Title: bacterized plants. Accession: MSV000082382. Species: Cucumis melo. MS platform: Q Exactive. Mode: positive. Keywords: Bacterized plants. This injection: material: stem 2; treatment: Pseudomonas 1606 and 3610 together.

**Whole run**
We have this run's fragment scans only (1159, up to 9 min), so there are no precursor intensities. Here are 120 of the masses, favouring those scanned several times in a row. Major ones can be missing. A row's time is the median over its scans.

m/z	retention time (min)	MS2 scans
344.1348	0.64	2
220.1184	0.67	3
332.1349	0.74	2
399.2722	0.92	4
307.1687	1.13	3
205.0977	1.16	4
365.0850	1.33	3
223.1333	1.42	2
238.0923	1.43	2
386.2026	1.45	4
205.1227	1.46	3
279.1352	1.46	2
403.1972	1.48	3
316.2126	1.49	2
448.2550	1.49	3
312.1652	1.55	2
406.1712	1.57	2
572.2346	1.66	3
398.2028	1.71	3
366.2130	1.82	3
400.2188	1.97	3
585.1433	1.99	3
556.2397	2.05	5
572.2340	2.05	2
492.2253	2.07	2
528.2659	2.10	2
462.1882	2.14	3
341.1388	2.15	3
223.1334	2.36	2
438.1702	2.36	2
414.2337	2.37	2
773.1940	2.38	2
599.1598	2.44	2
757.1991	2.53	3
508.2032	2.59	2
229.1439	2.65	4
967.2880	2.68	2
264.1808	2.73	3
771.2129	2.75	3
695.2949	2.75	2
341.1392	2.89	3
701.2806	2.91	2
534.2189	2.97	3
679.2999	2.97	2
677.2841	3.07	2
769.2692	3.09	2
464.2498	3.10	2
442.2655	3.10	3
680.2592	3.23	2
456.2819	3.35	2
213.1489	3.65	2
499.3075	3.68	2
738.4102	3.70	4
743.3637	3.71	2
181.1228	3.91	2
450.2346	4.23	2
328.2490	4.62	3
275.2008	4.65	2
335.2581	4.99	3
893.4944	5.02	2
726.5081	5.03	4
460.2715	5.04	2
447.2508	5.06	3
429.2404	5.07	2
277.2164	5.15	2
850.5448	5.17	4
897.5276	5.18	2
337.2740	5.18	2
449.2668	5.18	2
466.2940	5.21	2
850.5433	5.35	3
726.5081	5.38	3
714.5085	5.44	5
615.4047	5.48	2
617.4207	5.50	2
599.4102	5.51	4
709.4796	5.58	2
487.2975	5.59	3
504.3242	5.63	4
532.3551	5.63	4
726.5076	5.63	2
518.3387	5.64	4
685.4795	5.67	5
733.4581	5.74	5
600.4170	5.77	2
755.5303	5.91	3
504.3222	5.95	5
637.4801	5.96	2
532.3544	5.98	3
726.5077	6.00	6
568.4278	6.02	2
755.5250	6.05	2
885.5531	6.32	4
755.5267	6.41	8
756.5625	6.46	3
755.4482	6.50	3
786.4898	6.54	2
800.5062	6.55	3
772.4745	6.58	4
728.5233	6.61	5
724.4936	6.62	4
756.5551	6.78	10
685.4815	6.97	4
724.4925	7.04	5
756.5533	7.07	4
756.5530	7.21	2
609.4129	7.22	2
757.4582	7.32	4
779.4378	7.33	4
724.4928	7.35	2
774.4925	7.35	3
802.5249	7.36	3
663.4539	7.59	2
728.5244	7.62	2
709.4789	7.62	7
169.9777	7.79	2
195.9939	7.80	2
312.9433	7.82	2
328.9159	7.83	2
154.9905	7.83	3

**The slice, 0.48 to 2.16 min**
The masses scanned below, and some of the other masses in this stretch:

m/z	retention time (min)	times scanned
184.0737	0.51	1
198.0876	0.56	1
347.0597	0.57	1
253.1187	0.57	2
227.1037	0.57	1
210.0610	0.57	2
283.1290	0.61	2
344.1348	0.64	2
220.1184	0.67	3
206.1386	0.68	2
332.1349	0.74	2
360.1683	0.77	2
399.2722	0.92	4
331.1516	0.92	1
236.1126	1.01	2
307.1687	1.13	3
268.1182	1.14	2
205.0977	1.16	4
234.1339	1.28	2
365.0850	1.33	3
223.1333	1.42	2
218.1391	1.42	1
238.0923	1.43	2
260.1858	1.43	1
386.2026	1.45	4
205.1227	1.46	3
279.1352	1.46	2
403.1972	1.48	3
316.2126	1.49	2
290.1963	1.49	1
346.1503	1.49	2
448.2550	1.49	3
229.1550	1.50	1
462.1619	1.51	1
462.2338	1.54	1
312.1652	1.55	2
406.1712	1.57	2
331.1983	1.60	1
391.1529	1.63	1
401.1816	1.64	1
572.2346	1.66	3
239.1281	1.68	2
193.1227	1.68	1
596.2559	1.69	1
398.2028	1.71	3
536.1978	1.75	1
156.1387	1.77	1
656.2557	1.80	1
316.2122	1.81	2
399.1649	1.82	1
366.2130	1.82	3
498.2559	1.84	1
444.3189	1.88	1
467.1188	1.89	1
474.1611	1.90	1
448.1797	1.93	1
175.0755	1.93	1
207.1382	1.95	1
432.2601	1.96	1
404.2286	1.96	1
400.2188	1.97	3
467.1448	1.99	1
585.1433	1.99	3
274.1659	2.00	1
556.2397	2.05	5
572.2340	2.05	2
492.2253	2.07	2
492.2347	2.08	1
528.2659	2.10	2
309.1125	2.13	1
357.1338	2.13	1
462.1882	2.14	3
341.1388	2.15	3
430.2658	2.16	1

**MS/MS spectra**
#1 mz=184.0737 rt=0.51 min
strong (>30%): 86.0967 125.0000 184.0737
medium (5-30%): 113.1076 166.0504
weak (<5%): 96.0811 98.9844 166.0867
Ion formula C5H15NO4P+; adduct and structure open. (p = 1.00).
Assigned peaks: m/z 184.0737 C5H15NO4P+ precursor; m/z 125.0000 C2H6O4P+ loss of C3H9N; m/z 98.9844 H4O4P+ loss of C5H11N; m/z 86.0967 C5H12N+ loss of H3PO4

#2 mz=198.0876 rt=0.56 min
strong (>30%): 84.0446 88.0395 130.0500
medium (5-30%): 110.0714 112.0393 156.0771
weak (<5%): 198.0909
Ion C8H12N3O3+, likely [M+H]+ of C8H11N3O3; structure open. (p = 0.90). Likely class: Carboxylic acids and derivatives.
Assigned peaks: m/z 156.0771 C6H10N3O2+ loss of C2H2O; m/z 130.0500 C5H8NO3+ loss of C3H4N2; m/z 112.0393 C5H6NO2+ loss of C3H6N2O; m/z 110.0714 C5H8N3+ loss of C3H4O3; m/z 88.0395 C3H6NO2+ loss of C5H6N2O; m/z 84.0446 C4H6NO+ loss of C4H6N2O2
Possible structures for C8H11N3O3 [M+H]+ (probability): 2-acetamido-3-pyrazol-1-ylpropanoic acid, CC(=O)NC(Cn1cccn1)C(=O)O (in silico) (0.11); other (0.89)

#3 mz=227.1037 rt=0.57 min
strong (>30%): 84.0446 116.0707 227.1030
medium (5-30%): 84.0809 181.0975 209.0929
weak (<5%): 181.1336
Formula C10H14N2O4, ion [M+H]+. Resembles PyroGlu-Pro (O=C1CCC(C(=O)N2CCCC2C(=O)O)N1) but not peak for peak; possibly an isomer.
Assigned peaks: m/z 227.1030 C10H15N2O4+ precursor; m/z 209.0929 C10H13N2O3+ loss of H2O; m/z 181.0975 C9H13N2O2+ loss of CH2O2; m/z 116.0707 C5H10NO2+ loss of C5H5NO2; m/z 84.0809 C5H10N+ loss of C5H5NO4; m/z 84.0446 C4H6NO+ loss of C6H9NO3

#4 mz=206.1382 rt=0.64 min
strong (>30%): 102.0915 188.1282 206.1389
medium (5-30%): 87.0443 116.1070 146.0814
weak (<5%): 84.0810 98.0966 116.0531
Ion C9H20NO4+, likely [M+H]+ of C9H19NO4; structure open. (p = 0.77).
Assigned peaks: m/z 206.1389 C9H20NO4+ precursor; m/z 188.1282 C9H18NO3+ loss of H2O; m/z 146.0814 C6H12NO3+ loss of C3H8O; m/z 116.1070 C6H14NO+ loss of C3H6O3; m/z 102.0915 C5H12NO+ loss of C4H8O3; m/z 98.0966 C6H12N+ loss of C3H8O4; m/z 87.0443 C4H7O2+ loss of C5H13NO2; m/z 84.0810 C5H10N+ loss of C4H10O4

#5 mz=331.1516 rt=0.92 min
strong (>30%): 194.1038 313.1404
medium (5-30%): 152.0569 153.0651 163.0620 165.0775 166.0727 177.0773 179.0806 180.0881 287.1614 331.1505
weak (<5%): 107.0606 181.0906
Ion C15H19N6O3+, likely [M+H]+ of C15H18N6O3; structure open. (p = 0.96). Likely class: Pteridines and derivatives.
Assigned peaks: m/z 331.1505 C15H19N6O3+ precursor; m/z 313.1404 C15H17N6O2+ loss of H2O; m/z 287.1614 C14H19N6O+ loss of CO2; m/z 194.1038 C8H12N5O+ loss of C7H7NO2; m/z 180.0881 C7H10N5O+ loss of C8H9NO2; m/z 179.0806 C7H9N5O+•; m/z 177.0773 C8H9N4O+ loss of C7H10N2O2; m/z 166.0727 C6H8N5O+ loss of C9H11NO2; m/z 165.0775 C7H9N4O+ loss of C8H10N2O2; m/z 163.0620 C7H7N4O+ loss of C8H12N2O2; m/z 152.0569 C5H6N5O+ loss of C10H13NO2; m/z 107.0606 C6H7N2+
Possible structures for C15H18N6O3 [M+H]+ (probability): CN1c2c(nc(N)[nH]c2=O)NCC1CNc1ccc(C(=O)O)cc1 (0.45); Nc1nc2c(c(=O)[nH]1)NC(CCNc1ccc(C(=O)O)cc1)CN2 (0.16); other (0.39)

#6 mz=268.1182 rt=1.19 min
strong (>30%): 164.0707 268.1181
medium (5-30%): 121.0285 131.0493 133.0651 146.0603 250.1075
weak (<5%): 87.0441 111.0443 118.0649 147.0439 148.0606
Ion formula C13H18NO5+; adduct and structure open. (p = 0.99).
Assigned peaks: m/z 268.1181 C13H18NO5+ precursor; m/z 250.1075 C13H16NO4+ loss of H2O; m/z 164.0707 C9H10NO2+ loss of C4H8O3; m/z 148.0606 C5H10NO4+ loss of C8H8O; m/z 147.0439 C9H7O2+ loss of C4H11NO3; m/z 146.0603 C9H8NO+ loss of C4H10O4; m/z 133.0651 C9H9O+ loss of C4H9NO4; m/z 131.0493 C9H7O+ loss of C4H11NO4; m/z 121.0285 C7H5O2+ loss of C6H13NO3; m/z 118.0649 C8H8N+ loss of C5H10O5; m/z 111.0443 C6H7O2+ loss of C7H11NO3; m/z 87.0441 C4H7O2+ loss of C9H11NO3

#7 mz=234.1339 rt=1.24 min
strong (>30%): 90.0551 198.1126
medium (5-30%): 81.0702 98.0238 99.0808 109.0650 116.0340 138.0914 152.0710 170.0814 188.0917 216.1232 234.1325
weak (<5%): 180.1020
Ion C10H20NO5+, likely [M+H]+ of C10H19NO5; structure open. (p = 0.99).
Assigned peaks: m/z 234.1325 C10H20NO5+ precursor; m/z 216.1232 C10H18NO4+ loss of H2O; m/z 198.1126 C10H16NO3+ loss of 2 H2O; m/z 188.0917 C8H14NO4+ loss of C2H6O; m/z 180.1020 C10H14NO2+ loss of 3 H2O; m/z 170.0814 C8H12NO3+; m/z 152.0710 C8H10NO2+; m/z 138.0914 C8H12NO+; m/z 116.0340 C4H6NO3+ loss of C6H14O2; m/z 109.0650 C7H9O+; m/z 99.0808 C6H11O+ loss of C4H9NO4; m/z 98.0238 C4H4NO2+; m/z 90.0551 C3H8NO2+ loss of C7H12O3; m/z 81.0702 C6H9+ loss of C4H11NO5
Possible structures for C10H19NO5 [M+H]+ (probability): CC(O)C(C)(C)C(O)C(=O)NCCC(=O)O (0.20); CCC(C)(CO)C(O)C(=O)NCCC(=O)O (in silico) (0.10); CC(C)(CCO)C(O)C(=O)NCCC(=O)O (0.03); other (0.67)

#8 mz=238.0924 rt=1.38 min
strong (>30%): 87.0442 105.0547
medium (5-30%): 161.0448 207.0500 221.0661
Ion formula C8H16NO7+; adduct and structure open. (p = 1.00). Likely class: Carboxylic acids and derivatives.
Assigned peaks: m/z 221.0661 C8H13O7+ loss of NH3; m/z 207.0500 C7H11O7+ loss of CH5N; m/z 161.0448 C6H9O5+ loss of C2H7NO2; m/z 105.0547 C4H9O3+ loss of C4H7NO4; m/z 87.0442 C4H7O2+ loss of C4H9NO5

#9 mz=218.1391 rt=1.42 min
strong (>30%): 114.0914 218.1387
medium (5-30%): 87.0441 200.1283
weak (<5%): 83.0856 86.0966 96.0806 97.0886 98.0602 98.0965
Ion formula C10H20NO4+; adduct and structure open. (p = 0.97).
Assigned peaks: m/z 218.1387 C10H20NO4+ precursor; m/z 200.1283 C10H18NO3+ loss of H2O; m/z 114.0914 C6H12NO+ loss of C4H8O3; m/z 98.0965 C6H12N+ loss of C4H8O4; m/z 98.0602 C5H8NO+ loss of C5H12O3; m/z 96.0806 C6H10N+ loss of C4H10O4; m/z 87.0441 C4H7O2+ loss of C6H13NO2; m/z 86.0966 C5H12N+ loss of C5H8O4; m/z 83.0856 C6H11+ loss of C4H9NO4

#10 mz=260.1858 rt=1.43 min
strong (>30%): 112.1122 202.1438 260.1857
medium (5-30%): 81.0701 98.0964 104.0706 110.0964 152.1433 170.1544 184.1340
Ion formula C13H26NO4+; adduct and structure open. (p = 0.99).
Assigned peaks: m/z 260.1857 C13H26NO4+ precursor; m/z 202.1438 C10H20NO3+ loss of C3H6O; m/z 184.1340 C10H18NO2+ loss of C3H8O2; m/z 170.1544 C10H20NO+ loss of C3H6O3; m/z 152.1433 C10H18N+ loss of C3H8O4; m/z 112.1122 C7H14N+ loss of C6H12O4; m/z 110.0964 C7H12N+ loss of C6H14O4; m/z 104.0706 C4H10NO2+ loss of C9H16O2; m/z 98.0964 C6H12N+ loss of C7H14O4; m/z 81.0701 C6H9+ loss of C7H17NO4

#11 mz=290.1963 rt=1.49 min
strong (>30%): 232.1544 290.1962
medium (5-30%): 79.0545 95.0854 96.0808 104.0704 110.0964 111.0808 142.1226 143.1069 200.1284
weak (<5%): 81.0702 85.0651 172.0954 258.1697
Ion formula probably C14H28NO5+. (p = 0.68).
Assigned peaks: m/z 290.1962 C14H28NO5+ precursor; m/z 258.1697 C13H24NO4+ loss of CH4O; m/z 232.1544 C11H22NO4+ loss of C3H6O; m/z 200.1284 C10H18NO3+ loss of C4H10O2; m/z 143.1069 C8H15O2+ loss of C6H13NO3; m/z 142.1226 C8H16NO+ loss of C6H12O4; m/z 111.0808 C7H11O+ loss of C7H17NO4; m/z 110.0964 C7H12N+ loss of C7H16O5; m/z 104.0704 C4H10NO2+ loss of C10H18O3; m/z 96.0808 C6H10N+ loss of C8H18O5; m/z 95.0854 C7H11+ loss of C7H17NO5; m/z 85.0651 C5H9O+; m/z 81.0702 C6H9+; m/z 79.0545 C6H7+

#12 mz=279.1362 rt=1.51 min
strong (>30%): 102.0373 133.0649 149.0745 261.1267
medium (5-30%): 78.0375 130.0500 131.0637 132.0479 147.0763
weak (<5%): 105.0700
Fragments with one fitting formula: 147.0763 C5H11N2O3+, 130.0500 C5H8NO3+. No confident formula. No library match.

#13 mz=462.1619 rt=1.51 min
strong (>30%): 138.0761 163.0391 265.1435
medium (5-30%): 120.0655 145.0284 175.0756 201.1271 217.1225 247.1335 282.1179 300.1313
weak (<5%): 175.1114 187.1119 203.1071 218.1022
Formula only (level 4): ion C19H28NO12+; adduct uncertain.
Assigned peaks: m/z 282.1179 C10H20NO8+ loss of C9H8O4; m/z 265.1435 C15H21O4+ loss of C4H7NO8; m/z 247.1335 C15H19O3+; m/z 218.1022 C9H16NO5+; m/z 217.1225 C14H17O2+; m/z 203.1071 C13H15O2+; m/z 201.1271 C14H17O+; m/z 187.1119 C13H15O+; m/z 175.1114 C12H15O+; m/z 175.0756 C11H11O2+; m/z 163.0391 C9H7O3+; m/z 145.0284 C9H5O2+

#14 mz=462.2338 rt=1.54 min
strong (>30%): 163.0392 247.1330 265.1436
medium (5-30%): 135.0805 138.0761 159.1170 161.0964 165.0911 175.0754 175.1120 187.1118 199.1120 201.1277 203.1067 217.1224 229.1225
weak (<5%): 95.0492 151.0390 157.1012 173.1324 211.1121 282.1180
Ion C21H36NO10+, likely [M+NH4]+ of C21H32O10; structure open. (p = 0.97). Likely class: Prenol lipids.
Assigned peaks: m/z 282.1180 C10H20NO8+ loss of C11H16O2; m/z 265.1436 C15H21O4+ loss of C6H15NO6; m/z 247.1330 C15H19O3+; m/z 229.1225 C15H17O2+; m/z 217.1224 C14H17O2+; m/z 211.1121 C15H15O+; m/z 203.1067 C13H15O2+; m/z 201.1277 C14H17O+; m/z 199.1120 C14H15O+; m/z 187.1118 C13H15O+; m/z 175.1120 C12H15O+; m/z 175.0754 C11H11O2+; m/z 173.1324 C13H17+; m/z 165.0911 C10H13O2+; m/z 163.0392 C9H7O3+; m/z 161.0964 C11H13O+; m/z 159.1170 C12H15+; m/z 157.1012 C12H13+; m/z 151.0390 C8H7O3+; m/z 135.0805 C9H11O+; m/z 95.0492 C6H7O+
Possible structures for C21H32O10 [M+NH4]+ (probability): dihydrophaseic acid 4-O-glucoside, CC(C=CC1(O)C2(C)COC1(C)CC(OC1OC(CO)C(O)C(O)C1O)C2)=CC(=O)O (0.27); CC1C2(OC3OC(CO)C(O)C(O)C3O)CC34CC(=O)OC3(CC(O)C4C)C1(C)CO2 (0.05); other (0.68)

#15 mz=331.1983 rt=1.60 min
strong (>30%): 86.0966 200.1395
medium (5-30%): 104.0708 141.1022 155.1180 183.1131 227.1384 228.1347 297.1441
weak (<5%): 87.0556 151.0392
Ion C14H27N4O5+, likely [M+H]+ of C14H26N4O5; structure open. (p = 0.98).
Assigned peaks: m/z 228.1347 C10H18N3O3+ loss of C4H9NO2; m/z 227.1384 C11H19N2O3+ loss of C3H8N2O2; m/z 200.1395 C9H18N3O2+ loss of C5H9NO3; m/z 183.1131 C9H15N2O2+ loss of C5H12N2O3; m/z 155.1180 C8H15N2O+ loss of C6H12N2O4; m/z 151.0392 C8H7O3+; m/z 141.1022 C7H13N2O+ loss of C7H14N2O4; m/z 104.0708 C4H10NO2+; m/z 87.0556 C3H7N2O+; m/z 86.0966 C5H12N+

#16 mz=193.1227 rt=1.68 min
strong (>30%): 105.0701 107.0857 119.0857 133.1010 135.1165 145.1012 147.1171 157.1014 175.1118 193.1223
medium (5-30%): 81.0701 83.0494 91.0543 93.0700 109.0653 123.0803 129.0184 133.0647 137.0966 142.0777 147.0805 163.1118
Ion formula C12H17O2+; adduct and structure open. (p = 0.99).
Assigned peaks: m/z 193.1223 C12H17O2+ precursor; m/z 175.1118 C12H15O+ loss of H2O; m/z 163.1118 C11H15O+ loss of CH2O; m/z 157.1014 C12H13+ loss of 2 H2O; m/z 147.1171 C11H15+ loss of CH2O2; m/z 147.0805 C10H11O+ loss of C2H6O; m/z 145.1012 C11H13+ loss of CH4O2; m/z 137.0966 C9H13O+ loss of C3H4O; m/z 135.1165 C10H15+ loss of C2H2O2; m/z 133.1010 C10H13+ loss of C2H4O2; m/z 133.0647 C9H9O+ loss of C3H8O; m/z 123.0803 C8H11O+ loss of C4H6O; m/z 119.0857 C9H11+ loss of C3H6O2; m/z 109.0653 C7H9O+ loss of C5H8O; m/z 107.0857 C8H11+ loss of C4H6O2; m/z 105.0701 C8H9+ loss of C4H8O2; m/z 93.0700 C7H9+ loss of C5H8O2; m/z 91.0543 C7H7+ loss of C5H10O2; m/z 83.0494 C5H7O+ loss of C7H10O; m/z 81.0701 C6H9+ loss of C6H8O2

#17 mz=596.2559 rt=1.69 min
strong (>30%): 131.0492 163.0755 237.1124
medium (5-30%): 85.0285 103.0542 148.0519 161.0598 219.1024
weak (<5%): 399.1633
Ion C25H42NO15+, likely [M+NH4]+ of C25H38O15; structure open. (p = 1.00).
Assigned peaks: m/z 237.1124 C13H17O4+; m/z 219.1024 C13H15O3+; m/z 163.0755 C10H11O2+; m/z 161.0598 C10H9O2+; m/z 148.0519 C9H8O2+•; m/z 131.0492 C9H7O+; m/z 103.0542 C8H7+; m/z 85.0285 C4H5O2+

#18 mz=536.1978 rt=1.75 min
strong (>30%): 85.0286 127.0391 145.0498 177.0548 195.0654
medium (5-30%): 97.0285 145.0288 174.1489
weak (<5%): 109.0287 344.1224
Ion formula C22H34NO14+; adduct and structure open. (p = 1.00).
Assigned peaks: m/z 195.0654 C10H11O4+; m/z 177.0548 C10H9O3+; m/z 174.1489 C9H20NO2+; m/z 145.0498 C6H9O4+; m/z 145.0288 C9H5O2+; m/z 127.0391 C6H7O3+; m/z 109.0287 C6H5O2+; m/z 97.0285 C5H5O2+; m/z 85.0286 C4H5O2+

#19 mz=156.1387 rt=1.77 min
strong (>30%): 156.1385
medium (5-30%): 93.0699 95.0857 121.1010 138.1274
Ion C9H18NO+, likely [M+H]+ of C9H17NO; structure open. (p = 0.90).
Assigned peaks: m/z 156.1385 C9H18NO+ precursor; m/z 138.1274 C9H16N+ loss of H2O; m/z 121.1010 C9H13+ loss of H2O + NH3; m/z 95.0857 C7H11+ loss of C2H7NO; m/z 93.0699 C7H9+
Possible structures for C9H17NO [M+H]+ (probability): 1-azaspiro[4.5]decan-8-ol, OC1CCC2(CCCN2)CC1 (0.06); 1,2,3,4,4a,5,6,7,8,8a-decahydroquinolin-6-ol, OC1CCC2NCCCC2C1 (0.03); OC1CCCC2(CCCN2)C1 (in silico) (0.03); other (0.88)

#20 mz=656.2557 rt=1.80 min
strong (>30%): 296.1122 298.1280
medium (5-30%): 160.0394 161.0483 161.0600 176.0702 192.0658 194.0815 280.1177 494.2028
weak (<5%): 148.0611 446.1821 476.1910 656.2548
Neutral losses: C6H10O5 to 494.2028. Formula candidates: C30H42NO15+, score 0.85. If right, neutral C30H38O15, [M+NH4]+. If C30H42NO15+: fragments: 494.2028 C24H32NO10+, 476.1910 C24H30NO9+, 446.1821 C23H28NO8+, 298.1280 C14H20NO6+, 296.1122 C14H18NO6+, 280.1177 C14H18NO5+, 194.0815 C10H12NO3+, 192.0658 C10H10NO3+, 176.0702 C10H10NO2+, 161.0600 C10H9O2+, 160.0394 C9H6NO2+. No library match.

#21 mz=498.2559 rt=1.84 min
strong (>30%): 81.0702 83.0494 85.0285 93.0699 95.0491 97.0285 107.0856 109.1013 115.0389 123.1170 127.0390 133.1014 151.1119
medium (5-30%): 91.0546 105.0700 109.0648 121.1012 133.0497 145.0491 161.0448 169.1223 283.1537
Ion C21H40NO12+, likely [M+NH4]+ of C21H36O12; structure open. (p = 0.99).
Assigned peaks: m/z 169.1223 C10H17O2+; m/z 161.0448 C6H9O5+; m/z 151.1119 C10H15O+; m/z 145.0491 C6H9O4+; m/z 133.1014 C10H13+; m/z 133.0497 C5H9O4+; m/z 127.0390 C6H7O3+; m/z 123.1170 C9H15+; m/z 121.1012 C9H13+; m/z 115.0389 C5H7O3+; m/z 109.1013 C8H13+; m/z 109.0648 C7H9O+; m/z 107.0856 C8H11+; m/z 105.0700 C8H9+; m/z 97.0285 C5H5O2+; m/z 95.0491 C6H7O+; m/z 93.0699 C7H9+; m/z 91.0546 C7H7+; m/z 85.0285 C4H5O2+; m/z 83.0494 C5H7O+; m/z 81.0702 C6H9+

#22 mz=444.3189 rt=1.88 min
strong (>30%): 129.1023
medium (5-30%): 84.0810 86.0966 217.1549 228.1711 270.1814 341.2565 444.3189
Ion C21H42N5O5+, likely [M+H]+ of C21H41N5O5; structure open. (p = 0.99).
Assigned peaks: m/z 444.3189 C21H42N5O5+ precursor; m/z 270.1814 C13H24N3O3+ loss of C8H18N2O2; m/z 228.1711 C11H22N3O2+; m/z 217.1549 C10H21N2O3+; m/z 129.1023 C6H13N2O+; m/z 86.0966 C5H12N+; m/z 84.0810 C5H10N+

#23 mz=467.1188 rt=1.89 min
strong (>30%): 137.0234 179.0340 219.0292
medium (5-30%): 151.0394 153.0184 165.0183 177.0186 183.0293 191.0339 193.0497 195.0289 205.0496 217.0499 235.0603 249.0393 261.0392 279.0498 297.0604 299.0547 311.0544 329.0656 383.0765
Ion C21H23O12+, likely [M+H]+ of C21H22O12; structure open. (p = 0.99).
Assigned peaks: m/z 383.0765 C20H15O8+; m/z 329.0656 C17H13O7+ loss of C4H10O5; m/z 299.0547 C16H11O6+ loss of C5H12O6; m/z 297.0604 C13H13O8+ loss of C8H10O4; m/z 279.0498 C13H11O7+ loss of C8H12O5; m/z 261.0392 C13H9O6+; m/z 249.0393 C12H9O6+; m/z 235.0603 C12H11O5+; m/z 219.0292 C11H7O5+; m/z 217.0499 C12H9O4+; m/z 205.0496 C11H9O4+; m/z 195.0289 C9H7O5+; m/z 193.0497 C10H9O4+; m/z 191.0339 C10H7O4+; m/z 183.0293 C8H7O5+; m/z 179.0340 C9H7O4+; m/z 177.0186 C9H5O4+; m/z 165.0183 C8H5O4+; m/z 153.0184 C7H5O4+; m/z 151.0394 C8H7O3+; m/z 137.0234 C7H5O3+

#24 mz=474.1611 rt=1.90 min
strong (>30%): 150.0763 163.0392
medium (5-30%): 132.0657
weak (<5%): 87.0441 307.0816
Ion formula C20H28NO12+; adduct and structure open. (p = 1.00).
Assigned peaks: m/z 307.0816 C15H15O7+ loss of C5H13NO5; m/z 163.0392 C9H7O3+; m/z 150.0763 C5H12NO4+; m/z 132.0657 C5H10NO3+; m/z 87.0441 C4H7O2+

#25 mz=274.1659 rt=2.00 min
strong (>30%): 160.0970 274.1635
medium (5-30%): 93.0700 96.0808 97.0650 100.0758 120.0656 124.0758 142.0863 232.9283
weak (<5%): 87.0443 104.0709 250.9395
Ion C13H24NO5+, likely [M+H]+ of C13H23NO5; structure open. (p = 0.82).
Assigned peaks: m/z 274.1635 C13H24NO5+ precursor; m/z 160.0970 C7H14NO3+ loss of C6H10O2; m/z 142.0863 C7H12NO2+ loss of C6H12O3; m/z 124.0758 C7H10NO+ loss of C6H14O4; m/z 120.0656 C4H10NO3+ loss of C9H14O2; m/z 104.0709 C4H10NO2+ loss of C9H14O3; m/z 100.0758 C5H10NO+ loss of C8H14O4; m/z 97.0650 C6H9O+ loss of C7H15NO4; m/z 96.0808 C6H10N+ loss of C7H14O5; m/z 93.0700 C7H9+ loss of C6H15NO5; m/z 87.0443 C4H7O2+ loss of C9H17NO3

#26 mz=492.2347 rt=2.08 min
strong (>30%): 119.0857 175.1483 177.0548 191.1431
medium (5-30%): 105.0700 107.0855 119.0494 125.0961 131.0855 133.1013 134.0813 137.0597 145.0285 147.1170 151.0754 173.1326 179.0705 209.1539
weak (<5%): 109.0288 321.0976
Fragments with one fitting formula: 173.1326 C13H17+, 147.1170 C11H15+, 134.0813 C5H12NO3+, 133.1013 C10H13+, 131.0855 C10H11+, 125.0961 C8H13O+, 119.0857 C9H11+, 107.0855 C8H11+, 105.0700 C8H9+. Formula candidates: C24H34N3O8+, score 0.49. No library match.

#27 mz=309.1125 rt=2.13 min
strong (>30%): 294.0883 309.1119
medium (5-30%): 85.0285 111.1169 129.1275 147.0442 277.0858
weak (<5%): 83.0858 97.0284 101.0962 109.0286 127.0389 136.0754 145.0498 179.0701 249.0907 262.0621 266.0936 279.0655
Ion formula probably C19H17O4+. (p = 0.60).
Assigned peaks: m/z 309.1119 C19H17O4+ precursor; m/z 294.0883 C18H14O4+•; m/z 279.0655 C17H11O4+ loss of C2H6; m/z 277.0858 C18H13O3+ loss of CH4O; m/z 249.0907 C17H13O2+ loss of C2H4O2; m/z 179.0701 C10H11O3+ loss of C9H6O; m/z 147.0442 C9H7O2+ loss of C10H10O2; m/z 145.0498 C6H9O4+ loss of C13H8; m/z 127.0389 C6H7O3+ loss of C13H10O; m/z 109.0286 C6H5O2+; m/z 97.0284 C5H5O2+; m/z 85.0285 C4H5O2+

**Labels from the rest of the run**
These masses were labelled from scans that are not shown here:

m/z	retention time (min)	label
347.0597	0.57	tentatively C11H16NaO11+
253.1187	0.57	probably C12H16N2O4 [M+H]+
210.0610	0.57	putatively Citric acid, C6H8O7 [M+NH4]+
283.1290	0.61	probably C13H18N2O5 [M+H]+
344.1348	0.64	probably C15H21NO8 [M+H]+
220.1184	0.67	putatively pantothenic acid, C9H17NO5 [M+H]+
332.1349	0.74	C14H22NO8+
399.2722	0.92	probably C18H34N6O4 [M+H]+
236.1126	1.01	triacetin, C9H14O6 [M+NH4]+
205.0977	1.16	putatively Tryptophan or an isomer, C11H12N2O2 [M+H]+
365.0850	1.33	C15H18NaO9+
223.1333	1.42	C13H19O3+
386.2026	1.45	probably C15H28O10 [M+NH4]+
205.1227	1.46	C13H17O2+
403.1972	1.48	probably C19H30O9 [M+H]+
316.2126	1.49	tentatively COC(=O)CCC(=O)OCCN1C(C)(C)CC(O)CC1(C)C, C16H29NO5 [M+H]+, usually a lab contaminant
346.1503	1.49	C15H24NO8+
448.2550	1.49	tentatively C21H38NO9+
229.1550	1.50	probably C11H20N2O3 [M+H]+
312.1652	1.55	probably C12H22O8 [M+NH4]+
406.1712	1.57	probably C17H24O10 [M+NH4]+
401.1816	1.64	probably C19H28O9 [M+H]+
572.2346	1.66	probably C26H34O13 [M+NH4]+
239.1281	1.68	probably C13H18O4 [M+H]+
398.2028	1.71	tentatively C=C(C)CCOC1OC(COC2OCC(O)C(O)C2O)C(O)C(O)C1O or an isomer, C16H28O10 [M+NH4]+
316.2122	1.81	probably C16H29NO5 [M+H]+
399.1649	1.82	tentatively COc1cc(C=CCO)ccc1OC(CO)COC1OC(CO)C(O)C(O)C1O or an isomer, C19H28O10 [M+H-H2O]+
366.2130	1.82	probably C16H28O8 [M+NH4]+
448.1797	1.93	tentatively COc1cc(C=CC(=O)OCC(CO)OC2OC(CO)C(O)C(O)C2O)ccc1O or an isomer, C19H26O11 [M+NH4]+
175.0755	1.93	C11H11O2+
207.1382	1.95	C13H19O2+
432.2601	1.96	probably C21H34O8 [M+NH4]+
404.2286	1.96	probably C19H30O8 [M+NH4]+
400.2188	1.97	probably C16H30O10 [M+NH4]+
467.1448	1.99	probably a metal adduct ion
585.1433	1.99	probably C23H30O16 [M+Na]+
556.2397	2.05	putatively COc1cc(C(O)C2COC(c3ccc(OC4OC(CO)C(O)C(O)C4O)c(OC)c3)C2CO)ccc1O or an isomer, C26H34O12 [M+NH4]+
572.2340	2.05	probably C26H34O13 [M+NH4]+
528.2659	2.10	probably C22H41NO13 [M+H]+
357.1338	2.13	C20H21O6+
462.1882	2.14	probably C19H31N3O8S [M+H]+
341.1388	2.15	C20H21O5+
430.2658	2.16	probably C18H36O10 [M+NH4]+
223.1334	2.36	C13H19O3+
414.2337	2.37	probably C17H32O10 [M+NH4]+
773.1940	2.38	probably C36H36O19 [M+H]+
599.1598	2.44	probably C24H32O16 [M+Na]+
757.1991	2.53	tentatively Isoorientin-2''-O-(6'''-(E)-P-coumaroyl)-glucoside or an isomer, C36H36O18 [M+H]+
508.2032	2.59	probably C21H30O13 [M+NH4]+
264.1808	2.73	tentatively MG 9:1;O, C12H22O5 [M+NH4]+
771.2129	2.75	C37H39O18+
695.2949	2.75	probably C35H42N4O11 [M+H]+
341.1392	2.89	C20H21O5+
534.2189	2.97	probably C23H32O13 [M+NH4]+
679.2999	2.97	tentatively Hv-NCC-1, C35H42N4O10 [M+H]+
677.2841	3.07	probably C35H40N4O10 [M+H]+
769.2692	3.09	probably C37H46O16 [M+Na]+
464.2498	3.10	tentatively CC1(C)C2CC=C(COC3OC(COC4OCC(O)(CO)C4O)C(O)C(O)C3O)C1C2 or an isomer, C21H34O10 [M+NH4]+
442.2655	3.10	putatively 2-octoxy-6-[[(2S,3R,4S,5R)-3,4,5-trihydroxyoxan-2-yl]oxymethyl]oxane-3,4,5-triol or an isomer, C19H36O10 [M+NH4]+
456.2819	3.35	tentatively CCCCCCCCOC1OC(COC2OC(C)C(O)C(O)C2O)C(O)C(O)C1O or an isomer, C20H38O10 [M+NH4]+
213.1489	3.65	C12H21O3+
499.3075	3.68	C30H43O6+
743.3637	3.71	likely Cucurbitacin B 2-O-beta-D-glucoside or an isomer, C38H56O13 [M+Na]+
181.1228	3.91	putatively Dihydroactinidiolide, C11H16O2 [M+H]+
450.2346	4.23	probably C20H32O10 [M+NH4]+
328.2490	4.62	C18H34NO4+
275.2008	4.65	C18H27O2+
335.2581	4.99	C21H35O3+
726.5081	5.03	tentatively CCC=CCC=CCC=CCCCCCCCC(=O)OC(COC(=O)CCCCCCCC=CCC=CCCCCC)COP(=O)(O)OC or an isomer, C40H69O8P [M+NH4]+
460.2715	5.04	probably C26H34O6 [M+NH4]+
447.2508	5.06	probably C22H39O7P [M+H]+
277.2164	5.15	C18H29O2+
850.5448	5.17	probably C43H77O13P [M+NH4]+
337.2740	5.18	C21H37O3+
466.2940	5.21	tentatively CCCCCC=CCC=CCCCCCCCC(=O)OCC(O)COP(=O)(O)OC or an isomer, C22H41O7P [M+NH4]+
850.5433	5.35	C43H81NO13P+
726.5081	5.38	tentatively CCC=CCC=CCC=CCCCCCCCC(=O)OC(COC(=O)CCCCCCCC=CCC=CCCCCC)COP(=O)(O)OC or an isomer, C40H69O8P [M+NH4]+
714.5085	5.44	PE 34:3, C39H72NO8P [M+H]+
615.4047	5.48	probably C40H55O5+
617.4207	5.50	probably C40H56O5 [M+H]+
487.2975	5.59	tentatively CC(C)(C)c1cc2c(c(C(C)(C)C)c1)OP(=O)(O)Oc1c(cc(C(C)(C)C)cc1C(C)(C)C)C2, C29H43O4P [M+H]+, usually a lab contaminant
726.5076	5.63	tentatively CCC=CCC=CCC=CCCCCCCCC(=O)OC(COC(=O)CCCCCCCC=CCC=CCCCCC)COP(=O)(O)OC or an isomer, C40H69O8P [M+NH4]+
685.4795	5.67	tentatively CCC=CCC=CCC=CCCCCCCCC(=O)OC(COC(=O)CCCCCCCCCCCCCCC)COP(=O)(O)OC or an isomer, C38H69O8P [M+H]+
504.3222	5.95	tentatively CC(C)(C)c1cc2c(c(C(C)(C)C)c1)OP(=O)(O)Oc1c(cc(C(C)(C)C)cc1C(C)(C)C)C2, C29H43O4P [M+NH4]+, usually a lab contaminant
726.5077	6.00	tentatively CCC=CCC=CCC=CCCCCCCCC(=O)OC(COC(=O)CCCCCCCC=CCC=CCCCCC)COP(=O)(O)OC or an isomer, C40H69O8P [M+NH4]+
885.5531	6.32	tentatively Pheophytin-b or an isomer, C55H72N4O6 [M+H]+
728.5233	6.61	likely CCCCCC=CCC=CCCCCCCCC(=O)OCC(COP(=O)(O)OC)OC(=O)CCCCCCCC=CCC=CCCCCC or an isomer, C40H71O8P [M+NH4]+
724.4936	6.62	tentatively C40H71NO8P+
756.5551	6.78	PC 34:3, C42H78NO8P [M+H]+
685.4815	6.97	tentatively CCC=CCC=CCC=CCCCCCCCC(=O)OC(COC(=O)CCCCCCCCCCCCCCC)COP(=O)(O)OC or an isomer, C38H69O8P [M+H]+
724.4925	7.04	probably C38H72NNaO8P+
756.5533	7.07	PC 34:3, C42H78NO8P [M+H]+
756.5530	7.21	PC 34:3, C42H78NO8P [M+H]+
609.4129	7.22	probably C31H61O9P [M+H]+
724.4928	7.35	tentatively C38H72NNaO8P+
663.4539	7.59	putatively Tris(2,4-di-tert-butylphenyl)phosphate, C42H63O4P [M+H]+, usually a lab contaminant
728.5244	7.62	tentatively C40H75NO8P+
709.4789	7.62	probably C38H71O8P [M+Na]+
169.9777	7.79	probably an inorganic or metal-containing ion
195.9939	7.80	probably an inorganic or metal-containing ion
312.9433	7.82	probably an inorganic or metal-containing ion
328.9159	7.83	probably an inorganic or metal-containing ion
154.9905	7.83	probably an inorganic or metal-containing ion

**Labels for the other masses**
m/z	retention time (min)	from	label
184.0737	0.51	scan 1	C5H15NO4P+
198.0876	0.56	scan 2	probably C8H11N3O3 [M+H]+
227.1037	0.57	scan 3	tentatively PyroGlu-Pro or an isomer, C10H14N2O4 [M+H]+
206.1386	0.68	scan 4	probably C9H19NO4 [M+H]+
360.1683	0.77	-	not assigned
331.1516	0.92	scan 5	probably C15H18N6O3 [M+H]+
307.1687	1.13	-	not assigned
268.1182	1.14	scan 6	C13H18NO5+
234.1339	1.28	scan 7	probably C10H19NO5 [M+H]+
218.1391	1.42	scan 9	C10H20NO4+
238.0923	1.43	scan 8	C8H16NO7+
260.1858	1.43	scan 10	C13H26NO4+
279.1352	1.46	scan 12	not assigned
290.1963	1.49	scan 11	tentatively C14H28NO5+
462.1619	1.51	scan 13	C19H28NO12+
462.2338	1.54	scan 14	probably C21H32O10 [M+NH4]+
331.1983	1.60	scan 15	probably C14H26N4O5 [M+H]+
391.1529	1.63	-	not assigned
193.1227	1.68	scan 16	C12H17O2+
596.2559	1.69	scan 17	probably C25H38O15 [M+NH4]+
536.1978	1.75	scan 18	C22H34NO14+
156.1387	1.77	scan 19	probably C9H17NO [M+H]+
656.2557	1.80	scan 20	not assigned
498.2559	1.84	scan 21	probably C21H36O12 [M+NH4]+
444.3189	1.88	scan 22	probably C21H41N5O5 [M+H]+
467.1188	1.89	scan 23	probably C21H22O12 [M+H]+
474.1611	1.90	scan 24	C20H28NO12+
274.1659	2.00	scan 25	probably C13H23NO5 [M+H]+
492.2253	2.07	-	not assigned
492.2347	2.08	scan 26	not assigned
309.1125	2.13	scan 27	tentatively C19H17O4+
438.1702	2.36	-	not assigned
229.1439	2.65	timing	probably [M+H-H2O]+ of the molecule that gives 264.1808 (tentatively MG 9:1;O)
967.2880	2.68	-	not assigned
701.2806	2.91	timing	probably [M+Na]+ of the molecule that gives 679.2999 (tentatively Hv-NCC-1)
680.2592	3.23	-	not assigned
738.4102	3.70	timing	probably [M+NH4]+ of the molecule that gives 743.3637 (likely Cucurbitacin B 2-O-beta-D-glucoside or an isomer)
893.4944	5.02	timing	probably [2M+H]+ of the molecule that gives 447.2508 (C22H39O7P)
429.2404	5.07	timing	probably [M+H-H2O]+ of the molecule that gives 447.2508 (C22H39O7P)
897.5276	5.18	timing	probably [2M+H]+ of the molecule that gives 466.2940 (tentatively CCCCCC=CCC=CCCCCCCCC(=O)OCC(O)COP(=O)(O)OC or an isomer)
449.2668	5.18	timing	probably [M+H]+ of the molecule that gives 466.2940 (tentatively CCCCCC=CCC=CCCCCCCCC(=O)OCC(O)COP(=O)(O)OC or an isomer)
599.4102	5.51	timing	probably [M+H-H2O]+ of the molecule that gives 617.4207 (C40H56O5)
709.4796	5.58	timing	probably [M+H]+ of the molecule that gives 726.5076 (C40H69O8P)
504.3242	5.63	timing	probably [M+NH4]+ of the molecule that gives 487.2975 (C29H43O4P), usually a lab contaminant
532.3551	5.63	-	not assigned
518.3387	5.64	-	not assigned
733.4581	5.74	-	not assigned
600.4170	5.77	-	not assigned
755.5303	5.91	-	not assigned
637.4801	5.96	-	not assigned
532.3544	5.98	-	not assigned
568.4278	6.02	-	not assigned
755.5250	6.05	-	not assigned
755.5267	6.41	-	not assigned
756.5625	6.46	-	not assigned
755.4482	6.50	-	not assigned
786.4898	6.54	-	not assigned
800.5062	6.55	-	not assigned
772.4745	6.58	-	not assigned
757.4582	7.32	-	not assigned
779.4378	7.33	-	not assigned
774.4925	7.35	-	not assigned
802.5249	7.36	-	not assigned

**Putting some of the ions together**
- At 2.73 min, 2 masses probably come from one molecule, tentatively MG 9:1;O (C12H22O5): 264.1808 [M+NH4]+ and 229.1439 [M+H-H2O]+.
- At 2.97 min, 2 masses probably come from one molecule, tentatively Hv-NCC-1 (C35H42N4O10): 679.2999 [M+H]+ and 701.2806 [M+Na]+.
- At 3.71 min, 2 masses probably come from one molecule, likely Cucurbitacin B 2-O-beta-D-glucoside or an isomer (C38H56O13): 743.3637 [M+Na]+ and 738.4102 [M+NH4]+.
- At 5.06 min, 3 masses probably come from one molecule, C22H39O7P: 447.2508 [M+H]+, 429.2404 [M+H-H2O]+ and 893.4944 [2M+H]+.
- At 5.21 min, 3 masses probably come from one molecule, tentatively CCCCCC=CCC=CCCCCCCCC(=O)OCC(O)COP(=O)(O)OC or an isomer (C22H41O7P): 466.2940 [M+NH4]+, 449.2668 [M+H]+ and 897.5276 [2M+H]+.
- At 5.50 min, 2 masses probably come from one molecule, C40H56O5: 617.4207 [M+H]+ and 599.4102 [M+H-H2O]+.
- At 5.59 min, 2 masses probably come from one molecule, tentatively CC(C)(C)c1cc2c(c(C(C)(C)C)c1)OP(=O)(O)Oc1c(cc(C(C)(C)C)cc1C(C)(C)C)C2 (C29H43O4P), usually a lab contaminant: 487.2975 [M+H]+ and 504.3242 [M+NH4]+.
- At 5.63 min, 2 masses probably come from one molecule, tentatively CCC=CCC=CCC=CCCCCCCCC(=O)OC(COC(=O)CCCCCCCC=CCC=CCCCCC)COP(=O)(O)OC or an isomer (C40H69O8P): 726.5076 [M+NH4]+ and 709.4796 [M+H]+.